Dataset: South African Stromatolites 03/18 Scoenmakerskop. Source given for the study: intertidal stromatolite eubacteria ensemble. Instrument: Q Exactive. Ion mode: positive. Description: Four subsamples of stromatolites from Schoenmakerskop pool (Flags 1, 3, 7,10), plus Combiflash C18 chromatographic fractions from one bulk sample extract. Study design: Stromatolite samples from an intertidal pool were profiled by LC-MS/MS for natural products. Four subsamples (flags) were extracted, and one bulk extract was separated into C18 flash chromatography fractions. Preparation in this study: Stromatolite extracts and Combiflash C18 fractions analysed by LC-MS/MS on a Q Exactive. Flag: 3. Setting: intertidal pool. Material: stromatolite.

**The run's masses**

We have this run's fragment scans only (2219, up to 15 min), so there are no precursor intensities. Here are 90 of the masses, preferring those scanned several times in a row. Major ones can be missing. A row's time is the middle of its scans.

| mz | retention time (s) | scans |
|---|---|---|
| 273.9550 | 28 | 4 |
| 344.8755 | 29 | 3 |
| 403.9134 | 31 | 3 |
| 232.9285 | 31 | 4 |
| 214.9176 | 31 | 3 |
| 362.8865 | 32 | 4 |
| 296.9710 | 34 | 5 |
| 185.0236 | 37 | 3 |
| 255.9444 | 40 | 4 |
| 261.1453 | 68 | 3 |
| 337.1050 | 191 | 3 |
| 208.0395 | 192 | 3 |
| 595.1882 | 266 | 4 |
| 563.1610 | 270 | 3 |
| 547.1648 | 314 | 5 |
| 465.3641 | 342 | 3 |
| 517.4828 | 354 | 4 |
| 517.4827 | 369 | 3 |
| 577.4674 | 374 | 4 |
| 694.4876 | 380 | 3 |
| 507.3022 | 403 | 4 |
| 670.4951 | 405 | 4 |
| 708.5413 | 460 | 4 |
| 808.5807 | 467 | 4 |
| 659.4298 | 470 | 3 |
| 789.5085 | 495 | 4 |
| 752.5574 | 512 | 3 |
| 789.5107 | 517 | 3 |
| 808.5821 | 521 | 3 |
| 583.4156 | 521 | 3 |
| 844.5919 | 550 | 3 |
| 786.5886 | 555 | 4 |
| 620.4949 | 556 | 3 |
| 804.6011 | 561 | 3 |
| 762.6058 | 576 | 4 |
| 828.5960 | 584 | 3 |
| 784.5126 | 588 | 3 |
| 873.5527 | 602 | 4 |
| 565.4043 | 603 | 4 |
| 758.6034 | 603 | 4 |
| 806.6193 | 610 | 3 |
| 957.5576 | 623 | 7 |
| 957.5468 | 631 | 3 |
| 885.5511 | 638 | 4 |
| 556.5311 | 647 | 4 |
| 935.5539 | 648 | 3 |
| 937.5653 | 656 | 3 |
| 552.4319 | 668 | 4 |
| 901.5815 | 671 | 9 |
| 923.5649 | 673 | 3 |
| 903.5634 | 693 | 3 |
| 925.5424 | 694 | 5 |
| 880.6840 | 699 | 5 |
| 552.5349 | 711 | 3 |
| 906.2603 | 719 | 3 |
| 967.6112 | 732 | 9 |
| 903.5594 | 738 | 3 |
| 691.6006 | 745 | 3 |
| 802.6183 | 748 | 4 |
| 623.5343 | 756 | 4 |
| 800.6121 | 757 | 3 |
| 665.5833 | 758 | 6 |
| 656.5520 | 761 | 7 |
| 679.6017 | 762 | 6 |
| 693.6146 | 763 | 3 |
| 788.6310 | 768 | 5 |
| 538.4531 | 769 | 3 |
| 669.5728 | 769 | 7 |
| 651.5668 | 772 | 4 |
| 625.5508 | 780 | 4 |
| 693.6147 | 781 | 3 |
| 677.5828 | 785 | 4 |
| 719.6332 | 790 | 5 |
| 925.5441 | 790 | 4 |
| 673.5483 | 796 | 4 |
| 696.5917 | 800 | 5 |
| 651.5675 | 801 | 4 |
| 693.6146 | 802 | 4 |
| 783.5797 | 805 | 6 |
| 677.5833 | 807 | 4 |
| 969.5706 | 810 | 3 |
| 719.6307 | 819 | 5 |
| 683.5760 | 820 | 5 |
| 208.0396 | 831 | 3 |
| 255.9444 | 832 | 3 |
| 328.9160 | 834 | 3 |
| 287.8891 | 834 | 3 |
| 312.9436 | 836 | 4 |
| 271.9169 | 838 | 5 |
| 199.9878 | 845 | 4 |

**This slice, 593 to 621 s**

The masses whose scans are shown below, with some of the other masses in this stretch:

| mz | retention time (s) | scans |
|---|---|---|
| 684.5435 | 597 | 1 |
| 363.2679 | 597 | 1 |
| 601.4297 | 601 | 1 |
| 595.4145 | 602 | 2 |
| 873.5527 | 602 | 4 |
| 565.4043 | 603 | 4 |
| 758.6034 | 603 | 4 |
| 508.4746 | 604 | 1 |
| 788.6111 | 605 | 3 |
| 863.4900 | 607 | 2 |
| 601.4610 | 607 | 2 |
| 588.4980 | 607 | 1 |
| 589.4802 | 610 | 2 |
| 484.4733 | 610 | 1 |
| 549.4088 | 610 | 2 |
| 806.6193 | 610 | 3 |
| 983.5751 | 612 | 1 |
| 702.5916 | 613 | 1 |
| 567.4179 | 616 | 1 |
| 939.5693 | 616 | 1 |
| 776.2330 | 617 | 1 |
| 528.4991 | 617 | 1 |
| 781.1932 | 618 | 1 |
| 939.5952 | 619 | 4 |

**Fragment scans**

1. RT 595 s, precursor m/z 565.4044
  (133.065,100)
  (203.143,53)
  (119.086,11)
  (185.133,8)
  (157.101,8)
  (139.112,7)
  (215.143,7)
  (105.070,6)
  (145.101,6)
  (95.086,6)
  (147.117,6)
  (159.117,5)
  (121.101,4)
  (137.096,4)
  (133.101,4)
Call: [M+H]+, C40H52O2, CC(C=CC=C(C)C=CC1=C(C)C(=O)CCC1(C)C)=CC=CC=C(C)C=CC=C(C)C=CC1=C(C)C(=O)CCC1(C)C, Canthaxanthin (Euglenanone) [level 2].
Fragment ions:
  215.143: C15H19O+
  203.143: C14H19O+ (*C=C(C)C=CC1=C(C)C(=O)CCC1(C)C)
  185.133: C14H17+
  159.117: C12H15+
  157.101: C12H13+
  147.117: C11H15+
  145.101: C11H13+
  139.112: C9H15O+ (*C1=C(C)C(=O)CCC1(C)C)
  137.096: C9H13O+ (*C1=C(C)C(=O)CCC1(C)C)
  133.101: C10H13+
  133.065: C9H9O+
  121.101: C9H13+
  119.086: C9H11+
  105.070: C8H9+
  95.086: C7H11+

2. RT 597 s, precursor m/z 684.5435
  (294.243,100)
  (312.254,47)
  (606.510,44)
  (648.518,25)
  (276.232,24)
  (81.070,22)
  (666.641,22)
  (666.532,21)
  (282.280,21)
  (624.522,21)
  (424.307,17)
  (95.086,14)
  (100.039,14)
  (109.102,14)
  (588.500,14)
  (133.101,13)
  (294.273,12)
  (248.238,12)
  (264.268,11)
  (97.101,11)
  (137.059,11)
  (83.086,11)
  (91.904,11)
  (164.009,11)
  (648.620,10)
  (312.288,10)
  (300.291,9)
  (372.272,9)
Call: Likely formula C39H73NO8 ([M+H]+, ion C39H74NO8+).
Fragment ions:
  666.532: C39H72NO7+ (H2O lost)
  648.518: C39H70NO6+ (2 H2O lost)
  624.522: C37H70NO6+ (C2H4O2 lost)
  606.510: C37H68NO5+ (C2H6O3 lost)
  588.500: C37H66NO4+
  424.307: C24H42NO5+
  312.254: C18H34NO3+
  300.291: C18H38NO2+
  294.243: C18H32NO2+
  282.280: C18H36NO+
  276.232: C18H30NO+
  264.268: C18H34N+
  248.238: C17H30N+
  137.059: C8H9O2+
  133.101: C10H13+
  109.102: C8H13+
  100.039: C4H6NO2+
  97.101: C7H13+
  95.086: C7H11+
  83.086: C6H11+
  81.070: C6H9+

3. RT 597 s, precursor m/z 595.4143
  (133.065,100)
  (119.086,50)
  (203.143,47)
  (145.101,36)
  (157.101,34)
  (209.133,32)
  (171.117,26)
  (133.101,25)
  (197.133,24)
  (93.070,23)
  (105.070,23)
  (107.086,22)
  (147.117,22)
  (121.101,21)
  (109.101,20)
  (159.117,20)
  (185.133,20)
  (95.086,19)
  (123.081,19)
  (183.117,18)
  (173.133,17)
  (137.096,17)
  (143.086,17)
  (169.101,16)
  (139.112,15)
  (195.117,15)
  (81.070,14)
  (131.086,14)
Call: Ion formula probably C41H55O3+.
Fragment ions:
  209.133: C16H17+
  203.143: C14H19O+
  197.133: C15H17+
  195.117: C15H15+
  185.133: C14H17+
  183.117: C14H15+
  173.133: C13H17+
  171.117: C13H15+
  169.101: C13H13+
  159.117: C12H15+
  157.101: C12H13+
  147.117: C11H15+
  145.101: C11H13+
  143.086: C11H11+
  139.112: C9H15O+
  137.096: C9H13O+
  133.101: C10H13+
  133.065: C9H9O+
  131.086: C10H11+
  123.081: C8H11O+
  121.101: C9H13+
  119.086: C9H11+
  109.101: C8H13+
  107.086: C8H11+
  105.070: C8H9+
  95.086: C7H11+
  93.070: C7H9+
  81.070: C6H9+

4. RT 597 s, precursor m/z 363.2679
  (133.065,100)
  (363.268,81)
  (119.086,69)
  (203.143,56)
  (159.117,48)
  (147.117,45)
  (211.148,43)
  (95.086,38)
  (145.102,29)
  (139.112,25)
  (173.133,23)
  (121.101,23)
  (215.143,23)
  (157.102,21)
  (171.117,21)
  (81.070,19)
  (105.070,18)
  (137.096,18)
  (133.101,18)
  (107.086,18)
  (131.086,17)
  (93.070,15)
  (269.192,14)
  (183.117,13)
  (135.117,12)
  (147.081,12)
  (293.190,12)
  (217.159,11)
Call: Likely formula C26H34O ([M+H]+, ion C26H35O+).
Structure candidates, most likely first:
  C=CC(C)=CC=CC=C(C)C=CC=C(C)C=CC1=C(C)C(=O)CCC1(C)C as [M+H]+ (in silico), p=17%
  C=CC(C)=CC=CC=C(C)C=CC=C(C)C=CC12OC1(C)CC(O)CC2(C)C as [M+H-H2O]+, p=4%
  something else, p=79%
Fragment ions:
  363.268: C26H35O+ precursor
  293.190: C21H25O+ (C5H10 lost)
  217.159: C15H21O+
  215.143: C15H19O+
  211.148: C16H19+
  203.143: C14H19O+
  183.117: C14H15+
  173.133: C13H17+
  171.117: C13H15+
  159.117: C12H15+
  157.102: C12H13+
  147.117: C11H15+
  147.081: C10H11O+
  145.102: C11H13+
  139.112: C9H15O+
  137.096: C9H13O+
  135.117: C10H15+
  133.101: C10H13+
  133.065: C9H9O+
  131.086: C10H11+
  121.101: C9H13+
  119.086: C9H11+
  107.086: C8H11+
  105.070: C8H9+
  95.086: C7H11+
  93.070: C7H9+
  81.070: C6H9+

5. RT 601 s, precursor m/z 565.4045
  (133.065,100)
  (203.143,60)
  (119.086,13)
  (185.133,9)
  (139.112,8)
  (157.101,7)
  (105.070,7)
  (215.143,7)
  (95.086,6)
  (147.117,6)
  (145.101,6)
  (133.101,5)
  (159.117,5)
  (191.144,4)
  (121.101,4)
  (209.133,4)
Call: [M+H]+ of Canthaxanthin (Euglenanone) (C40H52O2); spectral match. CC(C=CC=C(C)C=CC1=C(C)C(=O)CCC1(C)C)=CC=CC=C(C)C=CC=C(C)C=CC1=C(C)C(=O)CCC1(C)C.
Fragment ions:
  215.143: C15H19O+
  209.133: C16H17+
  203.143: C14H19O+
  191.144: C13H19O+
  185.133: C14H17+
  159.117: C12H15+
  157.101: C12H13+
  147.117: C11H15+
  145.101: C11H13+
  139.112: C9H15O+
  133.101: C10H13+
  133.065: C9H9O+
  121.101: C9H13+
  119.086: C9H11+
  105.070: C8H9+
  95.086: C7H11+

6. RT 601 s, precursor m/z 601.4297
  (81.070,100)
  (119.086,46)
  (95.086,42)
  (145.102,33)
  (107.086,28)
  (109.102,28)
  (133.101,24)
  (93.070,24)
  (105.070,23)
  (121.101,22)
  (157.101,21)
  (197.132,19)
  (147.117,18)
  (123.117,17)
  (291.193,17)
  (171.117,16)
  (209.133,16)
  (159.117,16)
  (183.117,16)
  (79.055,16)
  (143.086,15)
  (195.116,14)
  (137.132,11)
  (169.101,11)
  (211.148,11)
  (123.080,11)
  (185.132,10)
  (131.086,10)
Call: Tentative formulas, best first: C33H61O9+, score 0.29. Small ions: 171.117 C13H15+, 169.101 C13H13+, 159.117 C12H15+, 157.101 C12H13+, 147.117 C11H15+, 145.102 C11H13+, 143.086 C11H11+, 137.132 C10H17+, 133.101 C10H13+, 131.086 C10H11+, 123.117 C9H15+, 121.101 C9H13+, 119.086 C9H11+, 109.102 C8H13+, 107.086 C8H11+, 105.070 C8H9+, 95.086 C7H11+, 93.070 C7H9+, 81.070 C6H9+, 79.055 C6H7+.

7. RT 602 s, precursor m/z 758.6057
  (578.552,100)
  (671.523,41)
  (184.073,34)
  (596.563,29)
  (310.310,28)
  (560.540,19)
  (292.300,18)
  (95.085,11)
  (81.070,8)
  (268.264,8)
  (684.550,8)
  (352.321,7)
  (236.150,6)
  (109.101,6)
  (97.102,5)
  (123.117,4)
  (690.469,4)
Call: Tentative formulas, best first: C43H85NO7P+, score 0.85. The first would be C43H84NO7P as [M+H]+. Assuming C43H85NO7P+: peaks explained: 596.563 C37H74NO4+, 578.552 C37H72NO3+, 560.540 C37H70NO2+, 352.321 C22H42NO2+, 310.310 C20H40NO+, 292.300 C20H38N+, 268.264 C17H34NO+, 184.073 C5H15NO4P+, 123.117 C9H15+, 109.101 C8H13+, 97.102 C7H13+, 95.085 C7H11+, 81.070 C6H9+.

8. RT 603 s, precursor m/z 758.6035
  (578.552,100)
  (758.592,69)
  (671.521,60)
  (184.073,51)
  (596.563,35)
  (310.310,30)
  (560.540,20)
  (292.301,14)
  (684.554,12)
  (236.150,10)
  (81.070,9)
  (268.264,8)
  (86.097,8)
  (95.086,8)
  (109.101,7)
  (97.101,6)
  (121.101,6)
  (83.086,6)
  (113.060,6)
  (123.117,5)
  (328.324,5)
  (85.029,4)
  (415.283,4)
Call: Level 4: C43H85NO7P+.
Fragment ions:
  596.563: C37H74NO4+
  578.552: C37H72NO3+
  560.540: C37H70NO2+
  310.310: C20H40NO+
  292.301: C20H38N+
  268.264: C17H34NO+
  184.073: C5H15NO4P+
  123.117: C9H15+
  121.101: C9H13+
  113.060: C6H9O2+
  109.101: C8H13+
  97.101: C7H13+
  95.086: C7H11+
  86.097: C5H12N+
  85.029: C4H5O2+
  83.086: C6H11+
  81.070: C6H9+

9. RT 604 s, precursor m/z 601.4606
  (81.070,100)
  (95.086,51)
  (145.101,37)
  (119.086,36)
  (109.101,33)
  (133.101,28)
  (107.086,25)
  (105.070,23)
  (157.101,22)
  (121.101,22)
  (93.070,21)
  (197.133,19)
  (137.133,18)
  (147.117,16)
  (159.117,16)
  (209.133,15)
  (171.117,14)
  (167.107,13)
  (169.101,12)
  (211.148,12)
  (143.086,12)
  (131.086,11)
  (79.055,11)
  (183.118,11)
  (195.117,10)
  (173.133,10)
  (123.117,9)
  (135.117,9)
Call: Tentative formulas, best first: C34H66O6P+, score 0.39; C41H61O3+, score 0.37. Small ions: 173.133 C13H17+, 171.117 C13H15+, 169.101 C13H13+, 159.117 C12H15+, 157.101 C12H13+, 147.117 C11H15+, 145.101 C11H13+, 143.086 C11H11+, 137.133 C10H17+, 135.117 C10H15+, 133.101 C10H13+, 131.086 C10H11+, 123.117 C9H15+, 121.101 C9H13+, 119.086 C9H11+, 109.101 C8H13+, 107.086 C8H11+, 105.070 C8H9+, 95.086 C7H11+, 93.070 C7H9+, 81.070 C6H9+, 79.055 C6H7+.

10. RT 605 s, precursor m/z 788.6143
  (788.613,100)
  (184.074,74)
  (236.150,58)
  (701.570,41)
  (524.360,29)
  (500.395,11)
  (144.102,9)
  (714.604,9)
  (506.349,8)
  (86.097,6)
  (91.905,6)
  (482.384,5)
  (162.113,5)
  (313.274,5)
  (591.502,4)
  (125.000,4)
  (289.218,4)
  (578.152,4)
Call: Level 3: PC 36:1 | C44H86NO8P | [M+H]+.
Fragment ions:
  788.613: C44H87NO8P+ precursor
  591.502: C37H67O5+
  482.384: C28H52NO5+
  313.274: C19H37O3+
  289.218: C19H29O2+
  236.150: C10H22NO5+
  184.074: C5H15NO4P+
  162.113: C7H16NO3+
  144.102: C7H14NO2+
  125.000: C2H6O4P+
  86.097: C5H12N+

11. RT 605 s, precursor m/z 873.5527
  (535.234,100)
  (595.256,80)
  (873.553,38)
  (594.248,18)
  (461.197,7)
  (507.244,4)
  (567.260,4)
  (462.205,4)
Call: Likely formula C54H72N4O6 ([M+H]+, ion C54H73N4O6+). Likely class: Tetrapyrroles and derivatives.
Fragment ions:
  873.553: C54H73N4O6+ precursor
  595.256: C34H35N4O6+
  594.248: C34H34N4O6+•
  567.260: C33H35N4O5+
  535.234: C32H31N4O4+

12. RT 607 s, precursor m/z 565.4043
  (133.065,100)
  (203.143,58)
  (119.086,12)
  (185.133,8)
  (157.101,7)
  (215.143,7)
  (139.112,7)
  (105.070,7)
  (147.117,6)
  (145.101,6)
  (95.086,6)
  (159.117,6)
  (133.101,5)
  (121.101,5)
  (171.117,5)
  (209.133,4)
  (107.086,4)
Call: Neutral formula C40H52O2 ([M+H]+); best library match Canthaxanthin (Euglenanone), SMILES CC(C=CC=C(C)C=CC1=C(C)C(=O)CCC1(C)C)=CC=CC=C(C)C=CC=C(C)C=CC1=C(C)C(=O)CCC1(C)C.
Fragment ions:
  215.143: C15H19O+
  209.133: C16H17+
  203.143: C14H19O+
  185.133: C14H17+
  171.117: C13H15+
  159.117: C12H15+
  157.101: C12H13+
  147.117: C11H15+
  145.101: C11H13+
  139.112: C9H15O+
  133.101: C10H13+
  133.065: C9H9O+
  121.101: C9H13+
  119.086: C9H11+
  107.086: C8H11+
  105.070: C8H9+
  95.086: C7H11+

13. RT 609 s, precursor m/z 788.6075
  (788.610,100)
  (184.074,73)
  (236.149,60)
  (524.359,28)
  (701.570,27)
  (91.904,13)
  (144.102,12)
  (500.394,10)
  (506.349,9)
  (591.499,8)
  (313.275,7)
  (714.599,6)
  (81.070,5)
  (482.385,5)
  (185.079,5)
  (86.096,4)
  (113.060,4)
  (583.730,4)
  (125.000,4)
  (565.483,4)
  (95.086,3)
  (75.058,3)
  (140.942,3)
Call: Ion formula probably C44H85NO8P+. What was isolated is the M+2 isotope of that ion.

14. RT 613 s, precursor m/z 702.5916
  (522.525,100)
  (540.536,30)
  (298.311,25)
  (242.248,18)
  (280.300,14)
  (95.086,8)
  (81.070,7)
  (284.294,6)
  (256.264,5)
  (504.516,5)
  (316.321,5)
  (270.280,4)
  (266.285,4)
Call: Tentatively the lipid HexCer 34:0;O2 (C40H79NO8, [M+H]+).
Fragment ions:
  540.536: C34H70NO3+
  522.525: C34H68NO2+
  504.516: C34H66NO+
  316.321: C19H42NO2+
  298.311: C19H40NO+
  284.294: C18H38NO+
  280.300: C19H38N+
  270.280: C17H36NO+
  266.285: C18H36N+
  256.264: C16H34NO+
  242.248: C15H32NO+
  95.086: C7H11+
  81.070: C6H9+

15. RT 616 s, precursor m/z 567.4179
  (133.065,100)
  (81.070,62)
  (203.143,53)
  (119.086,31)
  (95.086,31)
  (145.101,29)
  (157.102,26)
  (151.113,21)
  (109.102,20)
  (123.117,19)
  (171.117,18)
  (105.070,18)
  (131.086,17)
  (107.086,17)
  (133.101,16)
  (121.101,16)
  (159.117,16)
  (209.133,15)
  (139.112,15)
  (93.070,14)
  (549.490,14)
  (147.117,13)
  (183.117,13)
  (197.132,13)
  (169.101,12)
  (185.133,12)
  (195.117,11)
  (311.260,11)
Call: Likely formula C40H54O2 ([M+H]+, ion C40H55O2+).
Structure candidates for C40H54O2 [M+H]+, most likely first:
  3'-Hydroxyechinenone, CC(C=CC=C(C)C=CC1=C(C)CC(O)CC1(C)C)=CC=CC=C(C)C=CC=C(C)C=CC1=C(C)C(=O)CCC1(C)C, p=17%
  4'-hydroxyechinenone, CC(C=CC=C(C)C=CC1=C(C)C(=O)CCC1(C)C)=CC=CC=C(C)C=CC=C(C)C=CC1=C(C)C(O)CCC1(C)C, p=10%
  CC(C=CC=C(C)C=CC1=C(C)C(=O)CCC1(C)C)=CC=CC=C(C)C=CC=C(C)C=CC1=C(C)CCC(O)C1(C)C, p=4%
  something else, p=69%
Fragment ions:
  209.133: C16H17+
  203.143: C14H19O+
  197.132: C15H17+
  195.117: C15H15+
  185.133: C14H17+
  183.117: C14H15+
  171.117: C13H15+
  169.101: C13H13+
  159.117: C12H15+
  157.102: C12H13+
  151.113: C10H15O+
  147.117: C11H15+
  145.101: C11H13+
  139.112: C9H15O+
  133.101: C10H13+
  133.065: C9H9O+
  131.086: C10H11+
  123.117: C9H15+
  121.101: C9H13+
  119.086: C9H11+
  109.102: C8H13+
  107.086: C8H11+
  105.070: C8H9+
  95.086: C7H11+
  93.070: C7H9+
  81.070: C6H9+

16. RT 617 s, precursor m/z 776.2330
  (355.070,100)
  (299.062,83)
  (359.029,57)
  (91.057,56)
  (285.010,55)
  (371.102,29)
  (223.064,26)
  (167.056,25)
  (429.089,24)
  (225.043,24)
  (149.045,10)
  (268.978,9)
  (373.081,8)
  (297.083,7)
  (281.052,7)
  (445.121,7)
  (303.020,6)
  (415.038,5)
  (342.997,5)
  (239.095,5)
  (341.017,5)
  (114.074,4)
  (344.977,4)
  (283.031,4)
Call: Reads as siloxane background ion.

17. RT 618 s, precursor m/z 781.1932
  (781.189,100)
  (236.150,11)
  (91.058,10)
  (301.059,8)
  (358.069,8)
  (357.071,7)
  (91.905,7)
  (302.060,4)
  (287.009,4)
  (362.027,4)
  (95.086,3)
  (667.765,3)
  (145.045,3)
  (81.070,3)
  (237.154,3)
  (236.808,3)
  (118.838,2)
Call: Small ions: 95.086 C7H11+, 81.070 C6H9+.

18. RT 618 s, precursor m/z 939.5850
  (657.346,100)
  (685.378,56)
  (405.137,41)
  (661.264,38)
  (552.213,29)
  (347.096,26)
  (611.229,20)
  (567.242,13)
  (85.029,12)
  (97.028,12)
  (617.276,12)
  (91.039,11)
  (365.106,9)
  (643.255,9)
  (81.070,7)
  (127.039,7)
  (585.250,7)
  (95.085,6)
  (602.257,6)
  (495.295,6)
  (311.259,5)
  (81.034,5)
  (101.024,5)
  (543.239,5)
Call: Small ions: 127.039 C6H7O3+, 97.028 C5H5O2+, 95.085 C7H11+, 91.039 C3H7O3+, 85.029 C4H5O2+, 81.070 C6H9+.

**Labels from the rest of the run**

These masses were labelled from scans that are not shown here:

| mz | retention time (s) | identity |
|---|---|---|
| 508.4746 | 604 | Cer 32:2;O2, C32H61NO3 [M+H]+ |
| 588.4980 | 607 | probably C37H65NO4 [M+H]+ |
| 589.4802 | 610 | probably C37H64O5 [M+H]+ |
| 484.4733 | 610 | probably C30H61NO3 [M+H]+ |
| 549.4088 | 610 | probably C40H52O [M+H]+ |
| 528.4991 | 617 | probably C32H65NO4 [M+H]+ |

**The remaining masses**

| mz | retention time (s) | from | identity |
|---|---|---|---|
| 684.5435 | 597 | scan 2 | probably C39H73NO8 [M+H]+ |
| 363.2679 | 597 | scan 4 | probably C26H34O [M+H]+ |
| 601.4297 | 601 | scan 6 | unknown |
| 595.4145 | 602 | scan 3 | tentatively C41H55O3+ |
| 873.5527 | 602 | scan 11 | probably C54H72N4O6 [M+H]+ |
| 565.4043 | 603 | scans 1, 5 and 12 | putatively Canthaxanthin (Euglenanone), C40H52O2 [M+H]+ |
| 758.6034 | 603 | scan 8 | C43H85NO7P+ |
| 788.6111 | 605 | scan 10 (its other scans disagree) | PC 36:1, C44H86NO8P [M+H]+ |
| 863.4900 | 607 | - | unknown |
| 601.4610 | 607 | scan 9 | unknown |
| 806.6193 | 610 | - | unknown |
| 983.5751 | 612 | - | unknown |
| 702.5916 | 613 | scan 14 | tentatively HexCer 34:0;O2, C40H79NO8 [M+H]+ |
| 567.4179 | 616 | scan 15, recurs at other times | probably C40H54O2 [M+H]+ (perhaps background, or a peak's tail) |
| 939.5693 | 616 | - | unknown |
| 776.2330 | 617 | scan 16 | probably a siloxane background ion |
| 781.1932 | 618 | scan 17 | unknown |
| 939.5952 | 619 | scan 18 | unknown |